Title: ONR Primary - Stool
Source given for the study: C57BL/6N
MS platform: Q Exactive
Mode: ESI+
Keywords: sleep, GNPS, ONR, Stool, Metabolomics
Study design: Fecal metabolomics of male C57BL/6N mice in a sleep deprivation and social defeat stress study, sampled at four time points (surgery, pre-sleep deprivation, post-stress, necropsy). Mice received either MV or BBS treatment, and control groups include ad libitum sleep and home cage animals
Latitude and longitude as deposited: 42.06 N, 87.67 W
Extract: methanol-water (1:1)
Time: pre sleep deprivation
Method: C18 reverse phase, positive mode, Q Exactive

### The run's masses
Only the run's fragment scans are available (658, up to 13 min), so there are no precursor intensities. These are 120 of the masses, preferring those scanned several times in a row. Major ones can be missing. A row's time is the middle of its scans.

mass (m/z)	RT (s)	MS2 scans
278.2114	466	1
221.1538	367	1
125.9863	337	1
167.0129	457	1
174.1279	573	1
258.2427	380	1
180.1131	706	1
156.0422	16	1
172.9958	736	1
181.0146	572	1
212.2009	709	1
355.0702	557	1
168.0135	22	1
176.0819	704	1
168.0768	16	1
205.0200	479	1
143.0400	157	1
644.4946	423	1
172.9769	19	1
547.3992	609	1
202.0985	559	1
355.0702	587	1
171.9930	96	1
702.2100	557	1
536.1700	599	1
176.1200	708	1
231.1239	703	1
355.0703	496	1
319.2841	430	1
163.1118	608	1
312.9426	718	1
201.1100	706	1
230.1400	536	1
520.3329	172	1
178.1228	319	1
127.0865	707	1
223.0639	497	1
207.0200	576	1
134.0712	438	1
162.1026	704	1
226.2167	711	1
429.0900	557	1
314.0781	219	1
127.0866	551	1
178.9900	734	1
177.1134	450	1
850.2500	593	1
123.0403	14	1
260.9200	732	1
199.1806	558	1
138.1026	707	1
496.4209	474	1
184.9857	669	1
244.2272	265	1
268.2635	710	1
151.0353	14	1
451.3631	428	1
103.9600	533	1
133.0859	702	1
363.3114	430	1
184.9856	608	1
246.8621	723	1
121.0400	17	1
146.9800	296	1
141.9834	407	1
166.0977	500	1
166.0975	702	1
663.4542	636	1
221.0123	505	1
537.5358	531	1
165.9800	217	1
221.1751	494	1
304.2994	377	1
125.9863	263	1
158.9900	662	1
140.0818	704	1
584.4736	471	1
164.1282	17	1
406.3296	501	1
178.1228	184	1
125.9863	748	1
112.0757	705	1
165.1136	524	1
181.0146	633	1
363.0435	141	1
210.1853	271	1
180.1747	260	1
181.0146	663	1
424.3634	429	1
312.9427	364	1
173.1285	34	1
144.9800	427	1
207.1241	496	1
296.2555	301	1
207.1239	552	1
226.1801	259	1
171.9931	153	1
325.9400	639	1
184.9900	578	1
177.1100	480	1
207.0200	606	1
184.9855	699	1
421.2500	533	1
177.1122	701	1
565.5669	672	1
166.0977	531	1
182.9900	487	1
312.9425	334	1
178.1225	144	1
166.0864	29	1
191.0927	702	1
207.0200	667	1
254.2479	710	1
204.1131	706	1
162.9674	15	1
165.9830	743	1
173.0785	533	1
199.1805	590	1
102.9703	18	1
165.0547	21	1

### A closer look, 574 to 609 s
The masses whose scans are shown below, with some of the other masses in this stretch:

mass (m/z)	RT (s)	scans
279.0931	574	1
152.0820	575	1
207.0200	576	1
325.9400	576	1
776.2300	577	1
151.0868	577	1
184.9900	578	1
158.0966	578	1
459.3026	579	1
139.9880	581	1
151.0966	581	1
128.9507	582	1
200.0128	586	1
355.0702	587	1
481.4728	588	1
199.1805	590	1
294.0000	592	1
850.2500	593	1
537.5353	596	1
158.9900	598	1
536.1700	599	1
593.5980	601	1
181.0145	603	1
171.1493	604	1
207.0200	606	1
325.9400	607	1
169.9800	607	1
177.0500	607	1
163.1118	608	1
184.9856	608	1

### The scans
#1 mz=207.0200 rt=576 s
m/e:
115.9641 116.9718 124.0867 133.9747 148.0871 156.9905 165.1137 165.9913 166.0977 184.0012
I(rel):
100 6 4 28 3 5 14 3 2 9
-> Reads as inorganic or metal-containing ion. This scan alone may not settle the call.

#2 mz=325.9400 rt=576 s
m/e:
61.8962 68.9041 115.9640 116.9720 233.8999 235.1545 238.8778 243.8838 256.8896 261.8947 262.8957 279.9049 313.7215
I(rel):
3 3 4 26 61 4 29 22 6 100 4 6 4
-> Reads as inorganic or metal-containing ion.

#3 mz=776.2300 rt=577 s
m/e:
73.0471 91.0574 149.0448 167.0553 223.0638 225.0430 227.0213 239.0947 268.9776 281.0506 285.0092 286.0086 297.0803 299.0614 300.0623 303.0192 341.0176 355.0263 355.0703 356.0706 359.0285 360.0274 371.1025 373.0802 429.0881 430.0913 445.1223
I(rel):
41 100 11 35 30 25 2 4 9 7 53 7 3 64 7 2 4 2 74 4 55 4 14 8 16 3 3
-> Reads as siloxane background ion.

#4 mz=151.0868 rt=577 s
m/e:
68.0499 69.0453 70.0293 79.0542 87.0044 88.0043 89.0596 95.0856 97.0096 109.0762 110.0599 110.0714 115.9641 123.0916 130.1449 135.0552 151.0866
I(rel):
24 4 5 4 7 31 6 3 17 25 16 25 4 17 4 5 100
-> Tentative composition C8H11N2O+.
Peak assignments: m/z 151.0866 C8H11N2O+ (precursor) | m/z 135.0552 C7H7N2O+ (CH4 lost) | m/z 123.0916 C7H11N2+ (CO lost) | m/z 110.0599 C6H8NO+ (C2H3N lost) | m/z 109.0762 C6H9N2+ (C2H2O lost) | m/z 95.0856 C7H11+ (CN2O lost) | m/z 79.0542 C6H7+ (C2H4N2O lost) | m/z 70.0293 C3H4NO+ (C5H7N lost) | m/z 69.0453 C3H5N2+ (C5H6O lost) | m/z 68.0499 C4H6N+ (C4H5NO lost)

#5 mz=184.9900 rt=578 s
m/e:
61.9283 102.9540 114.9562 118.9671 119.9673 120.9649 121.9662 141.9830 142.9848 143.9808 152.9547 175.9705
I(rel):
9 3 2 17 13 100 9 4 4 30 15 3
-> Reads as inorganic or metal-containing ion.

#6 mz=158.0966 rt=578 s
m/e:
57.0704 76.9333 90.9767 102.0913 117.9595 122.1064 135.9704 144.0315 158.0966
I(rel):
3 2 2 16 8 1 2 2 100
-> Reads as inorganic or metal-containing ion. This scan alone may not settle the call.

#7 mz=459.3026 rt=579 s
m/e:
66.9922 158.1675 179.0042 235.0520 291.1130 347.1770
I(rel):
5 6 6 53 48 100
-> Ion C28H44O3P+, likely [M+H]+ of C28H43O3P; structure open. Class: Benzene and substituted derivatives.
Peak assignments: m/z 347.1770 C20H28O3P+ (C8H16 lost) | m/z 235.0520 C12H12O3P+
Ranked candidates for C28H43O3P [M+H]+: bis(2,4-ditert-butylphenyl) hydrogen phosphite, CC(C)(C)c1ccc(OP(O)Oc2ccc(C(C)(C)C)cc2C(C)(C)C)c(C(C)(C)C)c1: 0.49 | bis(3,5-ditert-butylphenyl) hydrogen phosphite, CC(C)(C)c1cc(OP(O)Oc2cc(C(C)(C)C)cc(C(C)(C)C)c2)cc(C(C)(C)C)c1: 0.03 | bis(3,4-ditert-butylphenyl) hydrogen phosphite, CC(C)(C)c1ccc(OP(O)Oc2ccc(C(C)(C)C)c(C(C)(C)C)c2)cc1C(C)(C)C: 0.03 | other: 0.45

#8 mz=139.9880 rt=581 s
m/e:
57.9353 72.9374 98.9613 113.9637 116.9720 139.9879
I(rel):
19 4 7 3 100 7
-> Reads as inorganic or metal-containing ion.

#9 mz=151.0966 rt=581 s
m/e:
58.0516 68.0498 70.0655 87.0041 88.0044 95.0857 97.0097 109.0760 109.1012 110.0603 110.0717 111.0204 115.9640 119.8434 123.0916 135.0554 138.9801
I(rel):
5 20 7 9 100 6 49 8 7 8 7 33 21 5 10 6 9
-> No confident match or formula.

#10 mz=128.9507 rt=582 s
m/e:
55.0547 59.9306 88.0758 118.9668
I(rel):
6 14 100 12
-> Reads as inorganic or metal-containing ion. This scan alone may not settle the call.

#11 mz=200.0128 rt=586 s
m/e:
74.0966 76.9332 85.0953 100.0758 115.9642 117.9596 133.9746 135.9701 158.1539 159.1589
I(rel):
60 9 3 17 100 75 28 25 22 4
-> Reads as inorganic or metal-containing ion.

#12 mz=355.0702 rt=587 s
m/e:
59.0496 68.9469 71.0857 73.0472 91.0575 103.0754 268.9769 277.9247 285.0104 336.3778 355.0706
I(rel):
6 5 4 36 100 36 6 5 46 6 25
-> Reads as siloxane background ion.

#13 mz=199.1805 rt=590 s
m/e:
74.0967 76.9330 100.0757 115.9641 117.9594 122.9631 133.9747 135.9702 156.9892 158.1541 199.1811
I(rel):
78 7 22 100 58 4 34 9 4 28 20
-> Ion C11H23N2O+, likely [M+H]+ of C11H22N2O; structure open. Some main peaks are unassigned, so the spectrum may be mixed.

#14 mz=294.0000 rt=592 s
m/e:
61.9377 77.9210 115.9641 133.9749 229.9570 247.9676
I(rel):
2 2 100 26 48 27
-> Reads as inorganic or metal-containing ion.

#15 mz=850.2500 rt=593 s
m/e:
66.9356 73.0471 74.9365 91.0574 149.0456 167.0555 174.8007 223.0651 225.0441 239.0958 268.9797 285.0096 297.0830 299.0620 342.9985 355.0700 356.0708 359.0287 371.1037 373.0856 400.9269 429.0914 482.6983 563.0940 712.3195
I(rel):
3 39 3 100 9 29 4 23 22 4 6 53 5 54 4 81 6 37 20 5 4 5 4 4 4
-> Reads as siloxane background ion.

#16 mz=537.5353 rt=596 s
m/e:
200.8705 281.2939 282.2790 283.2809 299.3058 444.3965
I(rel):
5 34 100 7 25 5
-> [M+H]+ of C34H68N2O2; a weak lead is N-[2-(hexadecanoylamino)ethyl]hexadecanamide, CCCCCCCCCCCCCCCC(=O)NCCNC(=O)CCCCCCCCCCCCCCC or something close to it. Class: Fatty Acyls.
Peak assignments: m/z 299.3058 C18H39N2O+ | m/z 282.2790 C18H36NO+ | m/z 281.2939 C18H37N2+

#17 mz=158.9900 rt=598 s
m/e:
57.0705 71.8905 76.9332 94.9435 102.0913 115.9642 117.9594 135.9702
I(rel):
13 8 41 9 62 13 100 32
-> Reads as inorganic or metal-containing ion.

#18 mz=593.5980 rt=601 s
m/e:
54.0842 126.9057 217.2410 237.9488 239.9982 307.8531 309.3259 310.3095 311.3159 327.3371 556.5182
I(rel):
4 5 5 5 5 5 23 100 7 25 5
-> [M+H]+ of C38H76N2O2; probably CCCCCCCCCCCCCCCCCC(=O)NCCNC(=O)CCCCCCCCCCCCCCCCC or a near isomer. Class: Fatty Acyls.
Peak assignments: m/z 327.3371 C20H43N2O+ | m/z 310.3095 C20H40NO+ | m/z 309.3259 C20H41N2+

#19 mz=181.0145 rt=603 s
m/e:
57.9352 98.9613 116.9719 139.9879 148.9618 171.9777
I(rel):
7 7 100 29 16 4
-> Reads as inorganic or metal-containing ion.

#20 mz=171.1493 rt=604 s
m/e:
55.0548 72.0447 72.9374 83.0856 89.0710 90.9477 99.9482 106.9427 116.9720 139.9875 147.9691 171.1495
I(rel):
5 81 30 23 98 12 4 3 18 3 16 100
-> [M+H]+ of C9H18N2O; best candidate, uncertain: 3-Cyclohexyl-1,1-dimethylurea, CN(C)C(=O)NC1CCCCC1.
Peak assignments: m/z 171.1495 C9H19N2O+ (precursor) | m/z 89.0710 C3H9N2O+ (C6H10 lost) | m/z 83.0856 C6H11+ (C3H8N2O lost) | m/z 72.0447 C3H6NO+ (C6H13N lost) | m/z 55.0548 C4H7+ (C5H12N2O lost)
Ranked candidates for C9H18N2O [M+H]+: 3-Cyclohexyl-1,1-dimethylurea, CN(C)C(=O)NC1CCCCC1: 0.59 | other: 0.41

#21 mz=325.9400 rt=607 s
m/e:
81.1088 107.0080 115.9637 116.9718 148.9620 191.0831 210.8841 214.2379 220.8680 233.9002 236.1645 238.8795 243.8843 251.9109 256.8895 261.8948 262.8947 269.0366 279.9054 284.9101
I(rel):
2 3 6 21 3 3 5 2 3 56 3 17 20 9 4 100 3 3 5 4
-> Reads as inorganic or metal-containing ion.

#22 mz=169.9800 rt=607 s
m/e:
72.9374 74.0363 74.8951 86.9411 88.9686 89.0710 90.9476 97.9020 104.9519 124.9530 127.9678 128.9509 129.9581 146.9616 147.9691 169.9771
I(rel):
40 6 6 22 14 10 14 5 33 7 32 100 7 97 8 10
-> Reads as inorganic or metal-containing ion.

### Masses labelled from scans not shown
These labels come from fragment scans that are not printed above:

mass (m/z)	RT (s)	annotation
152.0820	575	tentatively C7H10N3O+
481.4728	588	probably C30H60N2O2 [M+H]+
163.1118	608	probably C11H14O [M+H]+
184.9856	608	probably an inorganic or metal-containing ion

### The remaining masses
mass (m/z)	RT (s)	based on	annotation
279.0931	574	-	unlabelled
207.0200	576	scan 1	probably an inorganic or metal-containing ion
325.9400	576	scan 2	probably an inorganic or metal-containing ion
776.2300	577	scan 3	probably a siloxane background ion
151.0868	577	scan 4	tentatively C8H11N2O+
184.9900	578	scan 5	probably an inorganic or metal-containing ion
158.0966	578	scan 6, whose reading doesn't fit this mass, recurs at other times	unlabelled (perhaps background, or a peak's tail)
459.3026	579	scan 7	probably C28H43O3P [M+H]+
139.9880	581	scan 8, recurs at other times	probably an inorganic or metal-containing ion (perhaps background, or a peak's tail)
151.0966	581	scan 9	unlabelled
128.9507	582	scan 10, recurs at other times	probably an inorganic or metal-containing ion (perhaps background, or a peak's tail)
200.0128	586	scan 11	probably an inorganic or metal-containing ion
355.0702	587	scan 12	probably a siloxane background ion
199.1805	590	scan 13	probably C11H22N2O [M+H]+ (the spectrum may be mixed)
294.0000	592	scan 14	probably an inorganic or metal-containing ion
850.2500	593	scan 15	probably a siloxane background ion
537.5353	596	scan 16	tentatively N-[2-(hexadecanoylamino)ethyl]hexadecanamide or an isomer, C34H68N2O2 [M+H]+, usually a lab contaminant
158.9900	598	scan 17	probably an inorganic or metal-containing ion
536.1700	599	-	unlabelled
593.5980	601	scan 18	likely CCCCCCCCCCCCCCCCCC(=O)NCCNC(=O)CCCCCCCCCCCCCCCCC or an isomer, C38H76N2O2 [M+H]+, usually a lab contaminant
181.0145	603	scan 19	probably an inorganic or metal-containing ion
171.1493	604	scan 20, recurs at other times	tentatively 3-Cyclohexyl-1,1-dimethylurea, C9H18N2O [M+H]+ (perhaps background, or a peak's tail)
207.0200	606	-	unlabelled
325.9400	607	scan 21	probably an inorganic or metal-containing ion
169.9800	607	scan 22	probably an inorganic or metal-containing ion
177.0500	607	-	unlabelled